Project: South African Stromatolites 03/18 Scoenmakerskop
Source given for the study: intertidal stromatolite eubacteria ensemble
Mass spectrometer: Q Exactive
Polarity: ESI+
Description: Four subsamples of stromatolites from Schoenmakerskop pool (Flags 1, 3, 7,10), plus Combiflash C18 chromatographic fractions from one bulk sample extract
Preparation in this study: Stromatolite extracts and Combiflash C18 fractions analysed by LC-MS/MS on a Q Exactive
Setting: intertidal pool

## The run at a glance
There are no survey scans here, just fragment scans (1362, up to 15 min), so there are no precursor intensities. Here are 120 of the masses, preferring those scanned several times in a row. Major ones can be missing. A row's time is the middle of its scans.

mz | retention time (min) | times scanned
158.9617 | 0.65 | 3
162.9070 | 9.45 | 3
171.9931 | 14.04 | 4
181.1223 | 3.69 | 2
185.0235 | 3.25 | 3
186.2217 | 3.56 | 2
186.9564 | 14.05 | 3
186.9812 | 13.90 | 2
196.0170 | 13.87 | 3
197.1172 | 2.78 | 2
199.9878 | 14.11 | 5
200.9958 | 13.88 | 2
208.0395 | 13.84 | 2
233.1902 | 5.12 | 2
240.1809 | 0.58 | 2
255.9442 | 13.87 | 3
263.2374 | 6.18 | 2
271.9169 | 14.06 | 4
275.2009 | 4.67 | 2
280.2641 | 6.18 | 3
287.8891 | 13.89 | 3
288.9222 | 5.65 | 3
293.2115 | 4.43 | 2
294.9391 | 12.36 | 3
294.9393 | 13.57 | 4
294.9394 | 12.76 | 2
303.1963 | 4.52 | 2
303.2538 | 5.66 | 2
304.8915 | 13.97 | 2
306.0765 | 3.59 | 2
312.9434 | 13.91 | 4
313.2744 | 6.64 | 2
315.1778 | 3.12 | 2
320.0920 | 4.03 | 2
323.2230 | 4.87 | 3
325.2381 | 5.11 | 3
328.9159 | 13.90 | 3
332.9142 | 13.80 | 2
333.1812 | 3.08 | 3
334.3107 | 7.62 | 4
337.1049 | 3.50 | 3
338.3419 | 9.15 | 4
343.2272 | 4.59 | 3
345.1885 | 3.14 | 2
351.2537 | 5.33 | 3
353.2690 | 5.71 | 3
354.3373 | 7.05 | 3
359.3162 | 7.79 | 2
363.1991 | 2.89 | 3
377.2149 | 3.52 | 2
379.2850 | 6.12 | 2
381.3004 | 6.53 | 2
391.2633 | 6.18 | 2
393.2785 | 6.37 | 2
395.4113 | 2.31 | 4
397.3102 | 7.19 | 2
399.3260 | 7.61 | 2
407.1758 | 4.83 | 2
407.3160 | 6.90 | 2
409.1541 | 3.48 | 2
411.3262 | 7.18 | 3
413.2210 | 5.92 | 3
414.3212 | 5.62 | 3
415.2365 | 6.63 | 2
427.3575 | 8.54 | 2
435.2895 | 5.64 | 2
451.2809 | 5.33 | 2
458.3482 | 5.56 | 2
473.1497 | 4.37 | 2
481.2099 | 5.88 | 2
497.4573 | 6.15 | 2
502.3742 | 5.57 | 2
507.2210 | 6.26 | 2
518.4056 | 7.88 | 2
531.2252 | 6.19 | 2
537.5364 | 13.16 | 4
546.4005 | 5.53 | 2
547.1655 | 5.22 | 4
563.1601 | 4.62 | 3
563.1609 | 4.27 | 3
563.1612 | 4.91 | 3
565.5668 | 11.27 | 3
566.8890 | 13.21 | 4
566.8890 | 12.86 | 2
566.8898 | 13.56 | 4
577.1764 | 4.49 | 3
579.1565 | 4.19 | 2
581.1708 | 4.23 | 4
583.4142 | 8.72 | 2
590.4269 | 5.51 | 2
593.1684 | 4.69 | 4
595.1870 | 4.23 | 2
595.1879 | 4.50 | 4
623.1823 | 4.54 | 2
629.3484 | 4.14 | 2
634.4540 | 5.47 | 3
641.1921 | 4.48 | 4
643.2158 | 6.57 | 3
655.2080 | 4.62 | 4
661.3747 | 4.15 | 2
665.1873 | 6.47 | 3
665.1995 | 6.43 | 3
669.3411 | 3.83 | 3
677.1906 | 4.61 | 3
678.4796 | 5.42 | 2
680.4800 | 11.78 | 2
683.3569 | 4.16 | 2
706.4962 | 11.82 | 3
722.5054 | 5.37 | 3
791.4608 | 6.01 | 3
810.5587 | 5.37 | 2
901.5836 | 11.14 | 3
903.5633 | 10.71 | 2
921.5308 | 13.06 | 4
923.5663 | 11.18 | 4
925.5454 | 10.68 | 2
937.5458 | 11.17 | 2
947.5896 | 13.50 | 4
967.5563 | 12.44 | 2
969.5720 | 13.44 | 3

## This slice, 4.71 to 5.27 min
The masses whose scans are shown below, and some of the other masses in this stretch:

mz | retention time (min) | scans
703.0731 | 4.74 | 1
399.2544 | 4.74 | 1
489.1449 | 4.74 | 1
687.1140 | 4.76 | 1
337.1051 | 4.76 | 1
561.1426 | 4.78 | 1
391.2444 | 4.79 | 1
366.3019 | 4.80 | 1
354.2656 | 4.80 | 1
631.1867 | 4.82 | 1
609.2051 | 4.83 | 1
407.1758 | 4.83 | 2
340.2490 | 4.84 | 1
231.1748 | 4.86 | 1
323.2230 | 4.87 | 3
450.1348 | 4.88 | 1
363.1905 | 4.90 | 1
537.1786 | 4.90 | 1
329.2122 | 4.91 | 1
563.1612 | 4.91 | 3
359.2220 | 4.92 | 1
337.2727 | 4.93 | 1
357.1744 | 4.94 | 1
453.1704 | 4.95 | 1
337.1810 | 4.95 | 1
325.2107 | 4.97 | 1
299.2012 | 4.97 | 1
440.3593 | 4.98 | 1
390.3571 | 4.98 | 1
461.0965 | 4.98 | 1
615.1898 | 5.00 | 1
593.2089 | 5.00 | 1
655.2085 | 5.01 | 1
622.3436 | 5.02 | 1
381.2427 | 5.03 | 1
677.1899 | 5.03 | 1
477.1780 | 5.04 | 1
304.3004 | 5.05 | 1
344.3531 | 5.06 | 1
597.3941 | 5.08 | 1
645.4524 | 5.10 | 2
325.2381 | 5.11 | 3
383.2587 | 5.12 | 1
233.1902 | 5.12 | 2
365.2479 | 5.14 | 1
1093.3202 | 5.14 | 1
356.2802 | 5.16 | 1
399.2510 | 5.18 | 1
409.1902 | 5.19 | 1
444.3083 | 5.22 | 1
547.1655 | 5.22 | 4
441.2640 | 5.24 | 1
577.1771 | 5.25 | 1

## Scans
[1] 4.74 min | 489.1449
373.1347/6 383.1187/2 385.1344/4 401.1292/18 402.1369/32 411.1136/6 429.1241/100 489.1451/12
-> Ion formula probably C30H21N2O5+. This ion alone may not settle the call. Estimated probability 0.51.
Annotated peaks:
  489.1451 C30H21N2O5+ (precursor)
  429.1241 C28H17N2O3+ (C2H4O2 lost)
  411.1136 C28H15N2O2+ (C2H6O3 lost)
  402.1369 C27H18N2O2+•
  401.1292 C27H17N2O2+ (C3H4O3 lost)
  385.1344 C27H17N2O+ (C3H4O4 lost)
  373.1347 C26H17N2O+ (C4H4O4 lost)

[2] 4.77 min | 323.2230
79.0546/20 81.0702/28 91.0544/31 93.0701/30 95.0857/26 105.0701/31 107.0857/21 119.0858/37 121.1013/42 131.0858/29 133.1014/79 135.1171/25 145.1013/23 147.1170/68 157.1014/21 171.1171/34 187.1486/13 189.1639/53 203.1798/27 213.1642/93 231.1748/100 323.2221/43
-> The ion is C19H31O4+. Estimated probability 1.00.
Annotated peaks:
  323.2221 C19H31O4+ (precursor)
  231.1748 C16H23O+ (C3H8O3 lost)
  213.1642 C16H21+
  203.1798 C15H23+ (C4H8O4 lost)
  189.1639 C14H21+ (C5H10O4 lost)
  187.1486 C14H19+ (C5H12O4 lost)
  171.1171 C13H15+
  157.1014 C12H13+
  147.1170 C11H15+ (C8H16O4 lost)
  145.1013 C11H13+ (C8H18O4 lost)
  135.1171 C10H15+ (C9H16O4 lost)
  133.1014 C10H13+ (C9H18O4 lost)
  131.0858 C10H11+ (C9H20O4 lost)
  121.1013 C9H13+
  119.0858 C9H11+
  107.0857 C8H11+
  105.0701 C8H9+
  95.0857 C7H11+
  93.0701 C7H9+
  91.0544 C7H7+
  81.0702 C6H9+
  79.0546 C6H7+

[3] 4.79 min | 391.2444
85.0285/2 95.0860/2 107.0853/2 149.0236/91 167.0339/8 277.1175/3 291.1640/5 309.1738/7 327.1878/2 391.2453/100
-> Ion formula probably C21H36NaO5+. Estimated probability 0.72.
Annotated peaks:
  391.2453 C21H36NaO5+ (precursor)
  167.0339 C8H7O4+
  149.0236 C8H5O3+

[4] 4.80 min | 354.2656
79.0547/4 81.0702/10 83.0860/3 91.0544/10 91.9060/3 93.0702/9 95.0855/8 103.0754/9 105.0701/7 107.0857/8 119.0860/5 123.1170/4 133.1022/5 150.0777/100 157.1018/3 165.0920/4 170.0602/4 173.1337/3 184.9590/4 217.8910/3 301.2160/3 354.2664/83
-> Ion formula probably C21H32N5+. Estimated probability 0.75.
Annotated peaks:
  354.2664 C21H32N5+ (precursor)
  150.0777 C6H8N5+
  133.1022 C10H13+
  123.1170 C9H15+
  119.0860 C9H11+
  107.0857 C8H11+
  105.0701 C8H9+
  95.0855 C7H11+
  93.0702 C7H9+
  91.0544 C7H7+
  81.0702 C6H9+
  79.0547 C6H7+
Chance of each structure for C21H32N5 [M]+:
  CC(C)=CCCC(C)=CCCC(C)=CCn1c[n+](C)c2ncnc(N)c21 (0.49)
  none of these (0.51)

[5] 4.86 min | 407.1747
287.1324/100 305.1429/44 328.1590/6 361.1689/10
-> Neutral losses: CH2O2 to 361.1689. Ranked ion formulas (unconfirmed): C19H27N4O4S+ 0.25; C18H31O8S+ 0.15; C21H28ClN2O4+ 0.11.

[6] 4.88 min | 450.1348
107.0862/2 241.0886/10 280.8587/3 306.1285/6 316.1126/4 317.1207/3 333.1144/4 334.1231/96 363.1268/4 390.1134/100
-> Neutral losses: C2H4O2 to 390.1134. Ranked ion formulas (unconfirmed): C28H20NO5+ 0.73. If C28H20NO5+: assigned ions: 390.1134 C26H16NO3+, 334.1231 C24H16NO+, 306.1285 C23H16N+.

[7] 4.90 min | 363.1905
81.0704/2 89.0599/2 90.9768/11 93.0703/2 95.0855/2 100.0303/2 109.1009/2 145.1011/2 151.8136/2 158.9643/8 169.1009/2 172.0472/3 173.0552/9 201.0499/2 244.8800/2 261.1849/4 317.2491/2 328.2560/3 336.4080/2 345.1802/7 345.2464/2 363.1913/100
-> Neutral losses: H2O to 345.1802. By mass alone: 173.0552 C6H9N2O4+, 169.1009 C13H13+, 145.1011 C11H13+, 109.1009 C8H13+, 95.0855 C7H11+, 93.0703 C7H9+, 89.0599 C4H9O2+, 81.0704 C6H9+.

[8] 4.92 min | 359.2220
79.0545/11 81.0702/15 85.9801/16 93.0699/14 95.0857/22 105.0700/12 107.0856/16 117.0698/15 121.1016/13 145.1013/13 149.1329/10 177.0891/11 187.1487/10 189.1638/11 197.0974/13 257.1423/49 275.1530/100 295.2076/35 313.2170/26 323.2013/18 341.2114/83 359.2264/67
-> Neutral losses: H2O to 341.2114, 2 H2O to 323.2013, CH2O2 to 313.2170. By mass alone: 149.1329 C11H17+, 145.1013 C11H13+, 121.1016 C9H13+, 117.0698 C9H9+, 107.0856 C8H11+, 105.0700 C8H9+, 95.0857 C7H11+, 93.0699 C7H9+, 81.0702 C6H9+, 79.0545 C6H7+.

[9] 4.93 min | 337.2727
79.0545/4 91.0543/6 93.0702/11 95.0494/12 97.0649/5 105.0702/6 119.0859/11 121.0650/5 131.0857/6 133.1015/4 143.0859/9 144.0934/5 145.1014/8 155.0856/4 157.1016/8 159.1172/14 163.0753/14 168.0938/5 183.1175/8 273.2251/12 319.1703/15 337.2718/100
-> By mass alone: 133.1015 C10H13+, 131.0857 C10H11+, 121.0650 C8H9O+, 119.0859 C9H11+, 105.0702 C8H9+, 97.0649 C6H9O+, 95.0494 C6H7O+, 93.0702 C7H9+, 91.0543 C7H7+, 79.0545 C6H7+.

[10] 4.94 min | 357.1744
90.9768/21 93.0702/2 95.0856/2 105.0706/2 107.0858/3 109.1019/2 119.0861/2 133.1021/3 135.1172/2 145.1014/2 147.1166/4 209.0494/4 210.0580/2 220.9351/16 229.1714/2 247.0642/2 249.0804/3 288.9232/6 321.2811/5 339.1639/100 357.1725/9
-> Neutral losses: H2O to 339.1639. Ranked ion formulas (unconfirmed): C19H25N4OS+ 0.24.

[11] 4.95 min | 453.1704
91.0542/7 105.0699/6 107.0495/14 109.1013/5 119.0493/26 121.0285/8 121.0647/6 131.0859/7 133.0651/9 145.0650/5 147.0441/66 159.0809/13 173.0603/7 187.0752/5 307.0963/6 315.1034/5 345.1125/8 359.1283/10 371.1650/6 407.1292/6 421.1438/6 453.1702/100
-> Ion formula probably C29H25O5+. Estimated probability 0.69.
Annotated peaks:
  453.1702 C29H25O5+ (precursor)
  421.1438 C28H21O4+ (CH4O lost)
  407.1292 C27H19O4+ (C2H6O lost)
  371.1650 C25H23O3+ (C4H2O2 lost)
  359.1283 C23H19O4+ (C6H6O lost)
  345.1125 C22H17O4+ (C7H8O lost)
  307.0963 C19H15O4+ (C10H10O lost)
  187.0752 C12H11O2+
  173.0603 C11H9O2+
  159.0809 C11H11O+
  147.0441 C9H7O2+
  145.0650 C10H9O+
  133.0651 C9H9O+
  131.0859 C10H11+
  121.0647 C8H9O+
  121.0285 C7H5O2+
  119.0493 C8H7O+
  109.1013 C8H13+
  107.0495 C7H7O+
  105.0699 C8H9+
  91.0542 C7H7+

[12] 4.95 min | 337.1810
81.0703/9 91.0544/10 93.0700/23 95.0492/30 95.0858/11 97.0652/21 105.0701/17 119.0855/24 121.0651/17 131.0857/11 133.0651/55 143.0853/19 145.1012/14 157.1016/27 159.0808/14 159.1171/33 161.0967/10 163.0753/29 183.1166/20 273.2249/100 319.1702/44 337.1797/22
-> Neutral losses: H2O to 319.1702. By mass alone: 159.1171 C12H15+, 157.1016 C12H13+, 145.1012 C11H13+, 143.0853 C11H11+, 131.0857 C10H11+, 121.0651 C8H9O+, 119.0855 C9H11+, 105.0701 C8H9+, 97.0652 C6H9O+, 95.0858 C7H11+, 95.0492 C6H7O+, 93.0700 C7H9+, 91.0544 C7H7+, 81.0703 C6H9+.

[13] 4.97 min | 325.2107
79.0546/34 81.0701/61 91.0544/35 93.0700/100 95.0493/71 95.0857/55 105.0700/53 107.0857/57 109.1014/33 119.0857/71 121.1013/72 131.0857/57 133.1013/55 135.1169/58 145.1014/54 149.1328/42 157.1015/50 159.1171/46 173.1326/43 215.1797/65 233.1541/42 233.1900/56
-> By mass alone: 173.1326 C13H17+, 159.1171 C12H15+, 149.1328 C11H17+, 145.1014 C11H13+, 135.1169 C10H15+, 133.1013 C10H13+, 131.0857 C10H11+, 121.1013 C9H13+, 119.0857 C9H11+, 109.1014 C8H13+, 107.0857 C8H11+, 105.0700 C8H9+, 95.0857 C7H11+, 95.0493 C6H7O+, 93.0700 C7H9+, 91.0544 C7H7+, 81.0701 C6H9+, 79.0546 C6H7+.

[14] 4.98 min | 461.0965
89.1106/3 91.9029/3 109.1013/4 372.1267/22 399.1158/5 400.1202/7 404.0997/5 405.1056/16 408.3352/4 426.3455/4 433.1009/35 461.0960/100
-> Neutral losses: CO to 433.1009. By mass alone: 109.1013 C8H13+.

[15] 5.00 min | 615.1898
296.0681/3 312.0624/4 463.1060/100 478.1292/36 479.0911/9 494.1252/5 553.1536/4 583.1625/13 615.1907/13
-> Neutral losses: CH4O to 583.1625.

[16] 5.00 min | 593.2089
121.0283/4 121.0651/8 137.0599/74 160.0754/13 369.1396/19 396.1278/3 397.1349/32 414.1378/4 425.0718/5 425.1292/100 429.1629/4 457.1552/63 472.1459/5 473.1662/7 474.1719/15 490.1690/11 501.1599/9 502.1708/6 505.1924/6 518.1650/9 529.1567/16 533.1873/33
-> Neutral losses: C2H4O2 to 533.1873. By mass alone: 121.0651 C8H9O+.

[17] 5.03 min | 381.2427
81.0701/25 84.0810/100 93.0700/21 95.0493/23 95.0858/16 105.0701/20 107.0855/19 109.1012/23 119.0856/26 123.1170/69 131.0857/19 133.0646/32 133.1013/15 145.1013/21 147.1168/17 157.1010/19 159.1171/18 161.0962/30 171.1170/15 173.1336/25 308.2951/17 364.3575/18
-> By mass alone: 171.1170 C13H15+, 159.1171 C12H15+, 157.1010 C12H13+, 147.1168 C11H15+, 145.1013 C11H13+, 133.1013 C10H13+, 131.0857 C10H11+, 123.1170 C9H15+, 119.0856 C9H11+, 109.1012 C8H13+, 107.0855 C8H11+, 105.0701 C8H9+, 95.0858 C7H11+, 95.0493 C6H7O+, 93.0700 C7H9+, 84.0810 C5H10N+, 81.0701 C6H9+. Ranked ion formulas (unconfirmed): C17H37N2O5S+ 0.21.

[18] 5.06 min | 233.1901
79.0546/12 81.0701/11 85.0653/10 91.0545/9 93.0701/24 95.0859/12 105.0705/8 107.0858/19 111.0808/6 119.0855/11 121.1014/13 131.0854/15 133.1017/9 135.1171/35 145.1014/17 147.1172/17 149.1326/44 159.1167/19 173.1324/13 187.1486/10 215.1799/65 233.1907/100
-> The ion is C16H25O+. Estimated probability 1.00.
Annotated peaks:
  233.1907 C16H25O+ (precursor)
  215.1799 C16H23+ (H2O lost)
  187.1486 C14H19+ (C2H6O lost)
  173.1324 C13H17+ (C3H8O lost)
  159.1167 C12H15+ (C4H10O lost)
  149.1326 C11H17+ (C5H8O lost)
  147.1172 C11H15+ (C5H10O lost)
  145.1014 C11H13+ (C5H12O lost)
  135.1171 C10H15+ (C6H10O lost)
  133.1017 C10H13+ (C6H12O lost)
  131.0854 C10H11+ (C6H14O lost)
  121.1014 C9H13+ (C7H12O lost)
  119.0855 C9H11+ (C7H14O lost)
  111.0808 C7H11O+ (C9H14 lost)
  107.0858 C8H11+ (C8H14O lost)
  105.0705 C8H9+ (C8H16O lost)
  95.0859 C7H11+ (C9H14O lost)
  93.0701 C7H9+ (C9H16O lost)
  91.0545 C7H7+ (C9H18O lost)
  85.0653 C5H9O+ (C11H16 lost)
  81.0701 C6H9+ (C10H16O lost)
  79.0546 C6H7+ (C10H18O lost)

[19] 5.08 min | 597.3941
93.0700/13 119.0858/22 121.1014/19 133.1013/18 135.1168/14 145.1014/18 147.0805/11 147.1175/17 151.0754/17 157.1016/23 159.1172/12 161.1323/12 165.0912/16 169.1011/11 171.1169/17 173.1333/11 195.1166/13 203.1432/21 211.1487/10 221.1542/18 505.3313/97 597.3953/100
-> Ion formula probably C40H53O4+. Estimated probability 0.86. Class: Prenol lipids.
Annotated peaks:
  597.3953 C40H53O4+ (precursor)
  505.3313 C33H45O4+ (C7H8 lost)
  221.1542 C14H21O2+
  211.1487 C16H19+
  203.1432 C14H19O+
  195.1166 C15H15+
  173.1333 C13H17+
  171.1169 C13H15+
  169.1011 C13H13+
  165.0912 C10H13O2+
  161.1323 C12H17+
  159.1172 C12H15+
  157.1016 C12H13+
  151.0754 C9H11O2+
  147.1175 C11H15+
  147.0805 C10H11O+
  145.1014 C11H13+
  135.1168 C10H15+
  133.1013 C10H13+
  121.1014 C9H13+
  119.0858 C9H11+
  93.0700 C7H9+

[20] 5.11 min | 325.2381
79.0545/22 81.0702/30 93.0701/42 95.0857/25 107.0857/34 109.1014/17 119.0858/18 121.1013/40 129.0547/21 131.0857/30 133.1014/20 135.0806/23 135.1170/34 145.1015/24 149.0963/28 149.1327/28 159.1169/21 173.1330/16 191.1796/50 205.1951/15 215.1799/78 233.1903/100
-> Probably MG 16:3, C19H32O4, as [M+H]+. Estimated probability 0.87.
Annotated peaks:
  233.1903 C16H25O+ (C3H8O3 lost)
  215.1799 C16H23+
  205.1951 C15H25+ (C4H8O4 lost)
  191.1796 C14H23+ (C5H10O4 lost)
  173.1330 C13H17+
  159.1169 C12H15+
  149.1327 C11H17+ (C8H16O4 lost)
  149.0963 C10H13O+ (C9H20O3 lost)
  145.1015 C11H13+
  135.1170 C10H15+ (C9H18O4 lost)
  135.0806 C9H11O+ (C10H22O3 lost)
  133.1014 C10H13+ (C9H20O4 lost)
  131.0857 C10H11+
  129.0547 C6H9O3+ (C13H24O lost)
  121.1013 C9H13+
  119.0858 C9H11+
  109.1014 C8H13+
  107.0857 C8H11+
  95.0857 C7H11+
  93.0701 C7H9+
  81.0702 C6H9+
  79.0545 C6H7+

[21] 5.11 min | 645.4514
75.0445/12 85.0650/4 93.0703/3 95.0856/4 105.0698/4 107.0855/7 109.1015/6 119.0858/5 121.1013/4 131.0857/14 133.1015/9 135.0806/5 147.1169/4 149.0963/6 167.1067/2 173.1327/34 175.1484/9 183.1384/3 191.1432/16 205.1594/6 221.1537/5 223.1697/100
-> Ranked ion formulas (unconfirmed): C42H61O5+ 0.71; C35H66O8P+ 0.20. Top candidate: [M+H]+ of C42H60O5. If C42H61O5+: assigned product ions: 223.1697 C14H23O2+, 221.1537 C14H21O2+, 205.1594 C14H21O+, 191.1432 C13H19O+, 175.1484 C13H19+, 173.1327 C13H17+, 149.0963 C10H13O+, 135.0806 C9H11O+, 133.1015 C10H13+, 131.0857 C10H11+, 119.0858 C9H11+, 109.1015 C8H13+, 107.0855 C8H11+, 105.0698 C8H9+, 85.0650 C5H9O+, 75.0445 C3H7O2+.

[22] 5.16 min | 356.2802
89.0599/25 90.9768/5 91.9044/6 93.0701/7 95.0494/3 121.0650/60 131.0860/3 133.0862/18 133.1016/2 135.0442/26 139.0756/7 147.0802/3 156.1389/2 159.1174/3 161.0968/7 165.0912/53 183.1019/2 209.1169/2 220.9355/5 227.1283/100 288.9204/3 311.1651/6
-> Tentatively CC(C)(C)CC(C)(C)c1ccc(OCCOCCOCCO)cc1 (C20H34O4, [M+NH4]+). Estimated probability 0.61.
Annotated peaks:
  227.1283 C12H19O4+ (C8H19N lost)
  165.0912 C10H13O2+
  161.0968 C11H13O+
  139.0756 C8H11O2+
  135.0442 C8H7O2+
  121.0650 C8H9O+
  93.0701 C7H9+
Chance of each structure for C20H34O4 [M+NH4]+:
  CC(C)(C)CC(C)(C)c1ccc(OCCOCCOCCO)cc1 (0.61)
  CCCCCC(C)(C)c1ccc(OCCOCCOCCO)cc1 (0.06)
  none of these (0.33)

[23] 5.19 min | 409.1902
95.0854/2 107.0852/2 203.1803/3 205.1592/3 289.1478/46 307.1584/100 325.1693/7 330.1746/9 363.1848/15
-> Neutral losses: CH2O2 to 363.1848. Ranked ion formulas (unconfirmed): C19H29N4O4S+ 0.18.

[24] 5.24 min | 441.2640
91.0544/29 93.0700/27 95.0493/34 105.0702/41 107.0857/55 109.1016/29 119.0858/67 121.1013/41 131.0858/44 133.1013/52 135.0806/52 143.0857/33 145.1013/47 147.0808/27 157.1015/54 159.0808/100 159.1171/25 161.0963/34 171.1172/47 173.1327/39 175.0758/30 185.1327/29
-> Ion formula probably C27H37O5+. Estimated probability 0.80.
Annotated peaks:
  185.1327 C14H17+
  175.0758 C11H11O2+
  173.1327 C13H17+
  171.1172 C13H15+
  161.0963 C11H13O+
  159.1171 C12H15+
  159.0808 C11H11O+
  157.1015 C12H13+
  147.0808 C10H11O+
  145.1013 C11H13+
  143.0857 C11H11+
  135.0806 C9H11O+
  133.1013 C10H13+
  131.0858 C10H11+
  121.1013 C9H13+
  119.0858 C9H11+
  109.1016 C8H13+
  107.0857 C8H11+
  105.0702 C8H9+
  95.0493 C6H7O+
  93.0700 C7H9+
  91.0544 C7H7+

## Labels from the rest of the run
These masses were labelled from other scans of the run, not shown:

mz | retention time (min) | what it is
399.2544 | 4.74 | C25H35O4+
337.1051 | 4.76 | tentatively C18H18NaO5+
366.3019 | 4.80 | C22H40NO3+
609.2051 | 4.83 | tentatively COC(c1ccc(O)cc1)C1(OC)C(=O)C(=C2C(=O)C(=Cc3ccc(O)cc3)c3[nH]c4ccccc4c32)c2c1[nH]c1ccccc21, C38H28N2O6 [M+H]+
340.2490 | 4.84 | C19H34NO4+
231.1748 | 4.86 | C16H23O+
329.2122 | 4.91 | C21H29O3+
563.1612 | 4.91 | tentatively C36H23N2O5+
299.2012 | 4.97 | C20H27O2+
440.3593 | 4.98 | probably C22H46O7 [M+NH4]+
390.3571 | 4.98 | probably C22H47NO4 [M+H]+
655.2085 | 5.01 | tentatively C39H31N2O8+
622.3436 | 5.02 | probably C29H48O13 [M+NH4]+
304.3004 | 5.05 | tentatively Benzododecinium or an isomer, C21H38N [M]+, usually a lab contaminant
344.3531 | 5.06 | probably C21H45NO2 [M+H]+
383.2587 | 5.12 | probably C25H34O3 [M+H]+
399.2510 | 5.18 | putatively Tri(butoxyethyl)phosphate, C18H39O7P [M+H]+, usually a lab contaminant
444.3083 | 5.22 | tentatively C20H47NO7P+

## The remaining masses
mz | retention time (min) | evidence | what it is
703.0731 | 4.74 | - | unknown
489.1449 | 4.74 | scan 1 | tentatively C30H21N2O5+
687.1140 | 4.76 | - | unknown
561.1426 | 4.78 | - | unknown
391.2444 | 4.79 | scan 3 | tentatively C21H36NaO5+
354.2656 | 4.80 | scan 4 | tentatively C21H32N5+
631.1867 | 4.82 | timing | probably [M+Na]+ of the molecule that gives 609.2051 (C38H28N2O6)
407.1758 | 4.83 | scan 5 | unknown
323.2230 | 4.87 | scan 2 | C19H31O4+
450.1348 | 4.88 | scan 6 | unknown
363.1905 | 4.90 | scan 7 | unknown
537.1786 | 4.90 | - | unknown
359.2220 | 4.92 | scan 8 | unknown
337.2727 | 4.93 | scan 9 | unknown
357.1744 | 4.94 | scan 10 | unknown
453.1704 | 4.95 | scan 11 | tentatively C29H25O5+
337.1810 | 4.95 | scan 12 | unknown
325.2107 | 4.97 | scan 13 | unknown
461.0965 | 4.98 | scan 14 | unknown
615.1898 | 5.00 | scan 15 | unknown
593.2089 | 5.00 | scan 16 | unknown
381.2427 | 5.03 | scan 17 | unknown
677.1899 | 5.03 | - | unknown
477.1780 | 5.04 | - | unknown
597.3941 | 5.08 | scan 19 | tentatively C40H53O4+
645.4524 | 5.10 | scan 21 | unknown
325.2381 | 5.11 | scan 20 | likely MG 16:3, C19H32O4 [M+H]+
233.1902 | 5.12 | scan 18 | C16H25O+
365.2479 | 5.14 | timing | probably [M+H-H2O]+ of the molecule that gives 383.2587 (C25H34O3)
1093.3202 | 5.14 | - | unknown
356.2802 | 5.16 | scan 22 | tentatively CC(C)(C)CC(C)(C)c1ccc(OCCOCCOCCO)cc1, C20H34O4 [M+NH4]+, usually a lab contaminant
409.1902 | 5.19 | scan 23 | unknown
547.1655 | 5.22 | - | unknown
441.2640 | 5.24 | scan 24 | tentatively C27H37O5+
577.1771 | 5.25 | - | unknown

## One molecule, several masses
- At 4.83 min, 2 masses probably come from one molecule, tentatively COC(c1ccc(O)cc1)C1(OC)C(=O)C(=C2C(=O)C(=Cc3ccc(O)cc3)c3[nH]c4ccccc4c32)c2c1[nH]c1ccccc21 (C38H28N2O6): 609.2051 [M+H]+ and 631.1867 [M+Na]+.
- At 5.12 min, 2 masses probably come from one molecule, C25H34O3: 383.2587 [M+H]+ and 365.2479 [M+H-H2O]+.